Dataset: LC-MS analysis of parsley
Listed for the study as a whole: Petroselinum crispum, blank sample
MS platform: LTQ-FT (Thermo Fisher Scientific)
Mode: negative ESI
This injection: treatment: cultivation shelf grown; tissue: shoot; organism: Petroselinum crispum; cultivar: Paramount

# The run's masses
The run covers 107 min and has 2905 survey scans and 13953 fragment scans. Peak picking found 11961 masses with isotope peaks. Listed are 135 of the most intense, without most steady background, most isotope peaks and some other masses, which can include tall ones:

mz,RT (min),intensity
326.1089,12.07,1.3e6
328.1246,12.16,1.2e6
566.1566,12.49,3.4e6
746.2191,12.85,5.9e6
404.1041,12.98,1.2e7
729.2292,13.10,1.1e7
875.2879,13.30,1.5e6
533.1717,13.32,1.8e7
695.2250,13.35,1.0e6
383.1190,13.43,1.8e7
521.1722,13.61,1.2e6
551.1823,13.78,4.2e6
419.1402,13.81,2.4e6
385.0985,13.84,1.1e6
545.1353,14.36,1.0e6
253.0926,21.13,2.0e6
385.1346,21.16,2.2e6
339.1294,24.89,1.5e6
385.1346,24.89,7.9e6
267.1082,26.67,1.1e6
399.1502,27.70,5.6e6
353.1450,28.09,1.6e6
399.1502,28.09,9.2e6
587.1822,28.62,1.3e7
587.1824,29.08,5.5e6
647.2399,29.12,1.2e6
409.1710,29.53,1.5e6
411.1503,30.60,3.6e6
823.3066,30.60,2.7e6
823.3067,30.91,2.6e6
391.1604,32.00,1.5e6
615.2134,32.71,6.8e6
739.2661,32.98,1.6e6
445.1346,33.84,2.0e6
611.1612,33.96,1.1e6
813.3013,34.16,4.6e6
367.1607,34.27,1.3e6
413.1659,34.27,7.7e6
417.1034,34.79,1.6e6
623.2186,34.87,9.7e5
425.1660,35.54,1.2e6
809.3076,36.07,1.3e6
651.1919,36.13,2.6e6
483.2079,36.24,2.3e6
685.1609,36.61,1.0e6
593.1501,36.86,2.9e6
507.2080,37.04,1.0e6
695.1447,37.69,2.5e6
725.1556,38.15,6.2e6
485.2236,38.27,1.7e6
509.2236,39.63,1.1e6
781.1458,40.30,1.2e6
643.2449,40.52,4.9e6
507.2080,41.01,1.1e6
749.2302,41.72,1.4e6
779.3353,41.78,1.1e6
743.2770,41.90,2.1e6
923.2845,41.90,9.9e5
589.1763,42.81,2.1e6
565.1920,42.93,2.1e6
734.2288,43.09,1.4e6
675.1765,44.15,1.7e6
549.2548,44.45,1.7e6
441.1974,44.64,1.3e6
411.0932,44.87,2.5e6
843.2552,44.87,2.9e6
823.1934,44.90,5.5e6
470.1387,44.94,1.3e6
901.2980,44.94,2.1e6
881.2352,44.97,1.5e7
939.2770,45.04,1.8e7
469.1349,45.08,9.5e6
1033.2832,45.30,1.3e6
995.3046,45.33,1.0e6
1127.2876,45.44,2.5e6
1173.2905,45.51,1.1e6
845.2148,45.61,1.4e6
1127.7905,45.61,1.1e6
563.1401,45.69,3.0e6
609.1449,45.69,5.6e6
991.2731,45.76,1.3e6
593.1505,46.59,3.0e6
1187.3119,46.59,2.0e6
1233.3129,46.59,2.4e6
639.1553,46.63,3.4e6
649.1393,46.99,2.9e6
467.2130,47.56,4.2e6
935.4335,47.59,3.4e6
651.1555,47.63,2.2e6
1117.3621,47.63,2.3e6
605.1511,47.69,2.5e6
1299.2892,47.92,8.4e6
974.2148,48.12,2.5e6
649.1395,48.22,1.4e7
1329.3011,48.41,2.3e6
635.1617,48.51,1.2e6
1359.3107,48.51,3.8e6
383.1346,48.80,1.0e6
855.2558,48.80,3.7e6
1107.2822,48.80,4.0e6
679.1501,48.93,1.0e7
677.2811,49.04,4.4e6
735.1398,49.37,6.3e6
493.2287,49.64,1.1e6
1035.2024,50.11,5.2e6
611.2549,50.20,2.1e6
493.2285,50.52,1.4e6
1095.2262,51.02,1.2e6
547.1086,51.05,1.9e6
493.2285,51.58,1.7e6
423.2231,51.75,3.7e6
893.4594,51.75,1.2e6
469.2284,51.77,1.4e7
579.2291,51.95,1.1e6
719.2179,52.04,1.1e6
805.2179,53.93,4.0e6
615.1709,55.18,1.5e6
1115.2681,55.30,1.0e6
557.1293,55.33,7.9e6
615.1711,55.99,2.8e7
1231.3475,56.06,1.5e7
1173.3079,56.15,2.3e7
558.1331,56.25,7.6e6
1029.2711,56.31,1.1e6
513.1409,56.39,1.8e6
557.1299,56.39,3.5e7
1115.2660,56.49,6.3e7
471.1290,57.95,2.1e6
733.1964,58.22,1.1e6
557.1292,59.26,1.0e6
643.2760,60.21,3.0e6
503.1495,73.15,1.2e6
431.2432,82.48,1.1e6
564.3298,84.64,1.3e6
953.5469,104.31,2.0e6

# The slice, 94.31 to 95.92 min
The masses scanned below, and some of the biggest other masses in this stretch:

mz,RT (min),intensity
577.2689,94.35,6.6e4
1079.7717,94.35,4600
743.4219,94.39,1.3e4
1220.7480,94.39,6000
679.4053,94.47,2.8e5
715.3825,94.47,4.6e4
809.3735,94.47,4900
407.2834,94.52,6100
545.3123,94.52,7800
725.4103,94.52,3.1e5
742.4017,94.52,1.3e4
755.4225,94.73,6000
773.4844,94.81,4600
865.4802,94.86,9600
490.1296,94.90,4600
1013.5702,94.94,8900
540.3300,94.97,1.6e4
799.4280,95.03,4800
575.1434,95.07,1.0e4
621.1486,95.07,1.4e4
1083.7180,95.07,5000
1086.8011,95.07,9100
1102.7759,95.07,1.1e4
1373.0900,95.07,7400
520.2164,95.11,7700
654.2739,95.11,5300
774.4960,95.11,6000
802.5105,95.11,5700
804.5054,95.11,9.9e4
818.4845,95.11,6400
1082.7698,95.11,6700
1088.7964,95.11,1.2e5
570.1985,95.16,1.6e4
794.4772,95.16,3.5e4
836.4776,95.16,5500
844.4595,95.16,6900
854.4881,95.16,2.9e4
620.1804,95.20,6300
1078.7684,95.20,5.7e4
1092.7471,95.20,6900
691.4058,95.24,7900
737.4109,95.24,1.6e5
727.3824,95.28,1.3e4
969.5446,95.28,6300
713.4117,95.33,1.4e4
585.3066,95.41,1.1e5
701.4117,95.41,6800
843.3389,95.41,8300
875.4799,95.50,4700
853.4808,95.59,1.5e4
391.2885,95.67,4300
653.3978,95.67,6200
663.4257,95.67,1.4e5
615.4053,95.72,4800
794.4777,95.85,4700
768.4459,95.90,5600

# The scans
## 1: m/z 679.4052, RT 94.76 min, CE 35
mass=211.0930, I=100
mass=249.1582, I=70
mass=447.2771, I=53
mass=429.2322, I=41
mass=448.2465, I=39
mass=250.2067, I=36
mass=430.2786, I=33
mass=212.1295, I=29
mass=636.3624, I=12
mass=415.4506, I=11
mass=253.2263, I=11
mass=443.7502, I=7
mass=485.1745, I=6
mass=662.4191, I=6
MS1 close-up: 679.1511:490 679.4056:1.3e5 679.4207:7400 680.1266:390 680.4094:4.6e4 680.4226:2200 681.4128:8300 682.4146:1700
Best ion formula, uncertain: C37H59O11-. Another ion of the same compound would help confirm this. Some main peaks are unassigned, so the spectrum may be mixed.

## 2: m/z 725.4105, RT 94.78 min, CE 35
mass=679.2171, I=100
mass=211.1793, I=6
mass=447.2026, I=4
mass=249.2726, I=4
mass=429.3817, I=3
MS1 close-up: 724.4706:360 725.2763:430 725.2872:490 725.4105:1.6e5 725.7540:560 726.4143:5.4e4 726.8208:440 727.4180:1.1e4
Comes out with scan 1, and the two masses fit one molecule, C37H60O11, as [M-H]- there and [M+HCOO]- here. That would make the ion C38H61O13-.

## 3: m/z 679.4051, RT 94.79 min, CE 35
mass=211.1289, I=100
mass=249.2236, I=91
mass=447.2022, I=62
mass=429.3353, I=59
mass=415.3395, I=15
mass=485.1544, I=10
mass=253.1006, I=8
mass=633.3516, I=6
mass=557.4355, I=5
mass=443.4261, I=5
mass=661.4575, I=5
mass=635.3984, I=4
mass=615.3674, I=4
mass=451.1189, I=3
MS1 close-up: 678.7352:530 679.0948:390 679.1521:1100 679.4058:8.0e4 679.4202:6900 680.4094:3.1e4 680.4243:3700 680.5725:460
Best ion formula, uncertain: C37H59O11-. Another ion of the same compound would help confirm this.

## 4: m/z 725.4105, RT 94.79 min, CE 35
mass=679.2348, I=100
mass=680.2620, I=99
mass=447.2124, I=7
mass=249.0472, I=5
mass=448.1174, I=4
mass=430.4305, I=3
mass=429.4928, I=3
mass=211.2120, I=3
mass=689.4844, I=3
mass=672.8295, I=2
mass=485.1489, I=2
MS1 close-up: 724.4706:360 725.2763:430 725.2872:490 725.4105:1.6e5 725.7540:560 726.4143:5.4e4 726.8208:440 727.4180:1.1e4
Elutes with scan 1, and the two masses fit one molecule, C37H60O11, as [M-H]- there and [M+HCOO]- here. So this ion is probably C38H61O13-.

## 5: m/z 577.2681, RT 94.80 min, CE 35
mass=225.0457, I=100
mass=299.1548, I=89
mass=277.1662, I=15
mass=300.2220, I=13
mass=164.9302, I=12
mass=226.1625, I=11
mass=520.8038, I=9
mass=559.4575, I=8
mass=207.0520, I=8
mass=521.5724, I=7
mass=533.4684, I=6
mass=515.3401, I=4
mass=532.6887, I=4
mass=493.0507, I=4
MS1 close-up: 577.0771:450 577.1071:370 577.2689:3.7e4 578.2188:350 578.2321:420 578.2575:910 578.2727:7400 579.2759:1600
Ranked ion formulas (unconfirmed): C27H47O9P2- 0.28. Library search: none.

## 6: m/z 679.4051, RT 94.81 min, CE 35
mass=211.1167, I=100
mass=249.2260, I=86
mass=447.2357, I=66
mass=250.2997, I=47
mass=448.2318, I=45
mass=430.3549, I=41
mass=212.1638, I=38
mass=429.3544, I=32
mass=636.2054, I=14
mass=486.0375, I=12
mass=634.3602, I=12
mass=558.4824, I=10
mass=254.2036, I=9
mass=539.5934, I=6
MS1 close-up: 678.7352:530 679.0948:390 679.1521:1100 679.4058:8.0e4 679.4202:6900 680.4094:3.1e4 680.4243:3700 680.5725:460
Best ion formula, uncertain: C37H59O11-. Another ion of the same compound would help confirm this.

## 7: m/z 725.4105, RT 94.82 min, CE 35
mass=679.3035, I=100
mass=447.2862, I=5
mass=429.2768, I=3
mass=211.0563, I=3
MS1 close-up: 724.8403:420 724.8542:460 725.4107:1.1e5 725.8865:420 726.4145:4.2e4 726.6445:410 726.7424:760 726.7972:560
Appears at about the same time as scan 1, and together they fit one molecule, C37H60O11, as [M-H]- there and [M+HCOO]- here. The ion is then C38H61O13-.

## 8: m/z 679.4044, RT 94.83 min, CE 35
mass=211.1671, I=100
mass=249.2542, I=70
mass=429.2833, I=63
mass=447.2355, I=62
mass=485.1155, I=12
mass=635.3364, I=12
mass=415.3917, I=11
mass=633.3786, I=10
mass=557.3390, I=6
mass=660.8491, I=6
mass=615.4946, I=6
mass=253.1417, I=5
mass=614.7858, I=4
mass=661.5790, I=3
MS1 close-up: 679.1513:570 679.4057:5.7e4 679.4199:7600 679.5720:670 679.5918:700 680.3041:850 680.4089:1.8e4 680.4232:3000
Best ion formula, uncertain: C37H59O11-. Another ion of the same compound would help confirm this. Some main peaks are unassigned, so the spectrum may be mixed.

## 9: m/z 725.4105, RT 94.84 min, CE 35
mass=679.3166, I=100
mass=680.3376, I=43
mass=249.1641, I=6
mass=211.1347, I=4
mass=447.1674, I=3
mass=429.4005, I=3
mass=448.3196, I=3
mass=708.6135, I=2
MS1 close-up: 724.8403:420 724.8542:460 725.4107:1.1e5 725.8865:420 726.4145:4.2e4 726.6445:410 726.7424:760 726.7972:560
Comes out with scan 1, and together they fit one molecule, C37H60O11, as [M-H]- there and [M+HCOO]- here. That would make the ion C38H61O13-.

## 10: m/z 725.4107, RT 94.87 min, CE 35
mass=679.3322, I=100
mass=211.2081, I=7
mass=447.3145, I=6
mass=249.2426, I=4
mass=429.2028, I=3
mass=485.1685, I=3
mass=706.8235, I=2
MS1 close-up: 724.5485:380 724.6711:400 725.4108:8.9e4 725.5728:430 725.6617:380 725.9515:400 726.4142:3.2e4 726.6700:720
Appears at about the same time as scan 1, and the two masses fit one molecule, C37H60O11, as [M-H]- there and [M+HCOO]- here. The ion is then C38H61O13-.

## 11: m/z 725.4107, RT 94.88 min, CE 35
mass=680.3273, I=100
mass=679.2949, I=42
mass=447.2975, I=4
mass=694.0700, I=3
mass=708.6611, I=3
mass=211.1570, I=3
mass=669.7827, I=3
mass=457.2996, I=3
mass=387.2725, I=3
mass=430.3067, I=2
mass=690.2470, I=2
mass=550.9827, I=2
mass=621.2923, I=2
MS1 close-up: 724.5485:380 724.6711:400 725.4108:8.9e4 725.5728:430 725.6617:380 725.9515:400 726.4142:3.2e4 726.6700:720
Comes out with scan 1, and the two masses fit one molecule, C37H60O11, as [M-H]- there and [M+HCOO]- here. The ion is then C38H61O13-.

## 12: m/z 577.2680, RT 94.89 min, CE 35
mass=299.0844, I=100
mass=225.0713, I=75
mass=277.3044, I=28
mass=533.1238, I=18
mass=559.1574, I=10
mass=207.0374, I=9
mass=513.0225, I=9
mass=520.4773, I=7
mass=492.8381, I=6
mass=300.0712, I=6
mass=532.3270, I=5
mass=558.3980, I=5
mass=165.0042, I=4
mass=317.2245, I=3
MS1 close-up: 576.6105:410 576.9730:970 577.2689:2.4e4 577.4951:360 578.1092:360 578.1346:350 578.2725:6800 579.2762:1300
Ranked ion formulas (unconfirmed): C27H47O9P2- 0.36; C29H42N2O8P- 0.13. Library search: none.

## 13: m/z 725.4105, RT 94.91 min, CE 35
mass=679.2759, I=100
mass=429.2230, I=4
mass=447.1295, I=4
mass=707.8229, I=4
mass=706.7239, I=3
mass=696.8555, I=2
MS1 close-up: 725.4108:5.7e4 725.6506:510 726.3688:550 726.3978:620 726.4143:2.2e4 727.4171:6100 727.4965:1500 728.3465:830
Appears at about the same time as scan 1, and the two masses fit one molecule, C37H60O11, as [M-H]- there and [M+HCOO]- here. The ion is then C38H61O13-.

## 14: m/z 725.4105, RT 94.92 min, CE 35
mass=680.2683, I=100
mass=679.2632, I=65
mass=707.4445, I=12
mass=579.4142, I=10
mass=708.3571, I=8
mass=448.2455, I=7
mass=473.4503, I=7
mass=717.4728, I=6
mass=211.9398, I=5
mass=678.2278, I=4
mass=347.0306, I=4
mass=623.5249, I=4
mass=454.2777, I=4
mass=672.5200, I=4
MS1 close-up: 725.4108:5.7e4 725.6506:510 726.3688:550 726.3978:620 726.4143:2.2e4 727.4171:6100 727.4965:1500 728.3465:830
Elutes with scan 1, and together they fit one molecule, C37H60O11, as [M-H]- there and [M+HCOO]- here. So this ion is probably C38H61O13-.

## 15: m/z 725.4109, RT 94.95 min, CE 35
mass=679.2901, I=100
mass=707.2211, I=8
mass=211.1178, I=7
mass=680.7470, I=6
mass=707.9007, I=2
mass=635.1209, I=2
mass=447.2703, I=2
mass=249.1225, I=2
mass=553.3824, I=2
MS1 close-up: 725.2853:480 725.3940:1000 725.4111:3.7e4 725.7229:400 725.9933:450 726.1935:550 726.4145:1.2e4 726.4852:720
Elutes with scan 1, and the two masses fit one molecule, C37H60O11, as [M-H]- there and [M+HCOO]- here. That would make the ion C38H61O13-.

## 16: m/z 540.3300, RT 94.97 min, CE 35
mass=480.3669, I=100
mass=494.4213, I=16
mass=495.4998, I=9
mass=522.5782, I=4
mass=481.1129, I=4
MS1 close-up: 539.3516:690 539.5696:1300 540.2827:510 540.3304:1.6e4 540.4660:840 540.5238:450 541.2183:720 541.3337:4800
Best ion formula, uncertain: C25H51NO9P-. Some main peaks are unassigned, so the spectrum may be mixed.

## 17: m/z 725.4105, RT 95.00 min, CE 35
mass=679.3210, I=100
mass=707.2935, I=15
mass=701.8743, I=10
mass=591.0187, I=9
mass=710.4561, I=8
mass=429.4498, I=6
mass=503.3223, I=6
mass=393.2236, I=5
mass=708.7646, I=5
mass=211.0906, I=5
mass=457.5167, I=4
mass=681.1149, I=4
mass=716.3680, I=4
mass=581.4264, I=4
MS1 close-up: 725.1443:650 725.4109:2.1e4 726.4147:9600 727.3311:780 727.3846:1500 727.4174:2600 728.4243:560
This mass peaks at the same time as that of scan 1, and the two masses fit one molecule, C37H60O11, as [M-H]- there and [M+HCOO]- here. The ion is then C38H61O13-.

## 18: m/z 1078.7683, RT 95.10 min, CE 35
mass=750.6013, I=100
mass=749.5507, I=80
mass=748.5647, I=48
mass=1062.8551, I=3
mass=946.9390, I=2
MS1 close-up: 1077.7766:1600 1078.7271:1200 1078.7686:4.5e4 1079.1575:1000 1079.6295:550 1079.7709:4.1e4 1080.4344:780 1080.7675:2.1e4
Tentatively the lipid PS 53:5 (C59H106NO10P, [M+CH3COO]-). Estimated probability 0.57.
Peaks:
748.5647 = C44H79NO6P-
749.5507 = C44H78O7P-

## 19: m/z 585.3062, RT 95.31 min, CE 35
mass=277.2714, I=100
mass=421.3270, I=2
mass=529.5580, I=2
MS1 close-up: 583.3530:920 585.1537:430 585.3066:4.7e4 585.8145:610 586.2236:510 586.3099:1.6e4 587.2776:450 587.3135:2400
Best ion formula, uncertain: C33H45O9-. A better scan would help confirm this. Some main peaks are unassigned, so the spectrum may be mixed.

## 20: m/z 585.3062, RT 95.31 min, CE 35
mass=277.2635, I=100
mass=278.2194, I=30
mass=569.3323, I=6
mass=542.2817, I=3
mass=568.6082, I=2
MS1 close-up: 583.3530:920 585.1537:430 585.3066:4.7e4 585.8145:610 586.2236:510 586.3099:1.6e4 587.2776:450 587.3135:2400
Best ion formula, uncertain: C33H45O9-. A better scan would help confirm this. Some main peaks are unassigned, so the spectrum may be mixed.

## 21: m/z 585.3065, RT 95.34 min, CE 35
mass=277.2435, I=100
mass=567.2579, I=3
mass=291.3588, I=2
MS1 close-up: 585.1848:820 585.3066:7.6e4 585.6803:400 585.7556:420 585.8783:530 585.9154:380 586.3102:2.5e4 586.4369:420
Best ion formula, uncertain: C33H45O9-. A better scan would help confirm this. Some main peaks are unassigned, so the spectrum may be mixed.

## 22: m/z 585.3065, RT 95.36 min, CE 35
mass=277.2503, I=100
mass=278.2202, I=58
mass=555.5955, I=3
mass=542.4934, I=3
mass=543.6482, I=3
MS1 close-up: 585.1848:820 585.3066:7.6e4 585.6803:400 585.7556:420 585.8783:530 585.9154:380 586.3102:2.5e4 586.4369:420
Best ion formula, uncertain: C33H45O9-. A better scan would help confirm this. Some main peaks are unassigned, so the spectrum may be mixed.

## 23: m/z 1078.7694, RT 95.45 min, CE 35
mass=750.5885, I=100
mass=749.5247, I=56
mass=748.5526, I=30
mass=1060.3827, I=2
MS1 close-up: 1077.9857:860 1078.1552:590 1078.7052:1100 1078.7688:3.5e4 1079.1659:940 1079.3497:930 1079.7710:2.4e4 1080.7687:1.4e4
Tentatively the lipid PS 53:5 (C59H106NO10P, [M+CH3COO]-). Estimated probability 0.56.
Peaks:
748.5526 = C40H79NO9P-
750.5885 = C44H80NO8-

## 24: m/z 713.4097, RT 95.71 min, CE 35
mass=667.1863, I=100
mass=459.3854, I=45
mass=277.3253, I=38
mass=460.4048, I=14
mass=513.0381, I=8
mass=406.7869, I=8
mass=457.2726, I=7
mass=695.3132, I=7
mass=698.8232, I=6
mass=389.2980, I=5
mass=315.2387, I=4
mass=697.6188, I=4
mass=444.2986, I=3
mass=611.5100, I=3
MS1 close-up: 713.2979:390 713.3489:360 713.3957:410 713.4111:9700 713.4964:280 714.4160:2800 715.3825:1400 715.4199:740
Best ion formula, uncertain: C37H61O13-. A better scan would help confirm this. Some main peaks are unassigned, so the spectrum may be mixed.

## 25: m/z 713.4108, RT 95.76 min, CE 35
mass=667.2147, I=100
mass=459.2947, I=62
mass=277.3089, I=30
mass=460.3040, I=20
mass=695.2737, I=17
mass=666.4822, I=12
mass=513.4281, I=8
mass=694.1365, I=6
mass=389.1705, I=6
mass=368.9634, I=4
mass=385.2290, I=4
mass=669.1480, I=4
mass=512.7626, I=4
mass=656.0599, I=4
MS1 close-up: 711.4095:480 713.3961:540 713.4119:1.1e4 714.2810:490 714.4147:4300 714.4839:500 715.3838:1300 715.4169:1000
Best ion formula, uncertain: C37H61O13-. A better scan would help confirm this. Some main peaks are unassigned, so the spectrum may be mixed.

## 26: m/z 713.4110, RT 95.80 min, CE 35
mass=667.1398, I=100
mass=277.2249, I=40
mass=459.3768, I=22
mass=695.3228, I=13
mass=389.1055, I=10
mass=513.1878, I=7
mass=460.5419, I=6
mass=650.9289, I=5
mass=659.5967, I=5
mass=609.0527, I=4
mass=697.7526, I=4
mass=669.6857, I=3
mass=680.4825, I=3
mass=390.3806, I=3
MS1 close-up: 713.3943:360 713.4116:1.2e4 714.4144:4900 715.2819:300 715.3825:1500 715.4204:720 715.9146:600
Best ion formula, uncertain: C37H61O13-. A better scan would help confirm this. Some main peaks are unassigned, so the spectrum may be mixed.

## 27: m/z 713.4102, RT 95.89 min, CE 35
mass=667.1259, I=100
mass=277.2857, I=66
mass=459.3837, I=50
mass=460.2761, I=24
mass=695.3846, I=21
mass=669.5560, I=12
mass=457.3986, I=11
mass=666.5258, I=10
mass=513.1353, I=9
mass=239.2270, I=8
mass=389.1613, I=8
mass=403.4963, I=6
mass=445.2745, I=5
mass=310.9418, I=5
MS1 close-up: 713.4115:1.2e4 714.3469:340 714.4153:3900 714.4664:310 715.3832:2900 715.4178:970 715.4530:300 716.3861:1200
Best ion formula, uncertain: C37H61O13-. A better scan would help confirm this. Some main peaks are unassigned, so the spectrum may be mixed.

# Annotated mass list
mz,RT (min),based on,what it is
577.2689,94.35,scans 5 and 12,no label
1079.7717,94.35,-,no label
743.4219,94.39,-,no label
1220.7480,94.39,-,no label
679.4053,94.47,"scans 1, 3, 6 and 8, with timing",probably [M-H]- of the molecule that gives 725.4103 (tentatively C37H60O11)
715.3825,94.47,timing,probably [M+Cl]- of the molecule that gives 725.4103 (tentatively C37H60O11)
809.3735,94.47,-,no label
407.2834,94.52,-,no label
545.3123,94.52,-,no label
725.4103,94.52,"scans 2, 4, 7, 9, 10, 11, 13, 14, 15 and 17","tentatively C38H61O13- (the spectrum may be mixed), which with 679.4053, 715.3825 and 742.4017 fits [M+HCOO]- of C37H60O11"
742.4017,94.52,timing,probably [M+NO3]- of the molecule that gives 725.4103 (tentatively C37H60O11)
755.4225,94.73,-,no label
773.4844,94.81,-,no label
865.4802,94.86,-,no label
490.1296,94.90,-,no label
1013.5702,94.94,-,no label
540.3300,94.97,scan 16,tentatively C25H51NO9P- (the spectrum may be mixed)
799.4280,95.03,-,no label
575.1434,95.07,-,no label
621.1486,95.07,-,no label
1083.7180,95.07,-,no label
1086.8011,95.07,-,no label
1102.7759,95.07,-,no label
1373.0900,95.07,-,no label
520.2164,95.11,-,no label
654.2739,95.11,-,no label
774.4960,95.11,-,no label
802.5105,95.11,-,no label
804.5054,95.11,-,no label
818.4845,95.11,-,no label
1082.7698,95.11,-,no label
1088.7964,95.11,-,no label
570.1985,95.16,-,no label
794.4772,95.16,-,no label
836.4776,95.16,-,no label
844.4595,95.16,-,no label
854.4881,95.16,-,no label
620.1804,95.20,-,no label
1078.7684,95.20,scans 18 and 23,"tentatively PS 53:5, C59H106NO10P [M+CH3COO]-"
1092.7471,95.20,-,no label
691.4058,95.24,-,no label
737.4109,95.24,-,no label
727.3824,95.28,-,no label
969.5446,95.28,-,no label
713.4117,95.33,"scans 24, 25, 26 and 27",tentatively C37H61O13- (the spectrum may be mixed)
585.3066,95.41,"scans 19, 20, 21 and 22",tentatively C33H45O9- (the spectrum may be mixed)
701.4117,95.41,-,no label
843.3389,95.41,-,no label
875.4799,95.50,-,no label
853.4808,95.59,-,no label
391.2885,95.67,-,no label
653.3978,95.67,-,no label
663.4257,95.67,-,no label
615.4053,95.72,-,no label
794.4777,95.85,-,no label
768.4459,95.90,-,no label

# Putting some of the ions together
- At 94.52 min, 4 masses probably come from one molecule, C37H60O11: 725.4103 [M+HCOO]-, 679.4053 [M-H]-, 715.3825 [M+Cl]- and 742.4017 [M+NO3]-.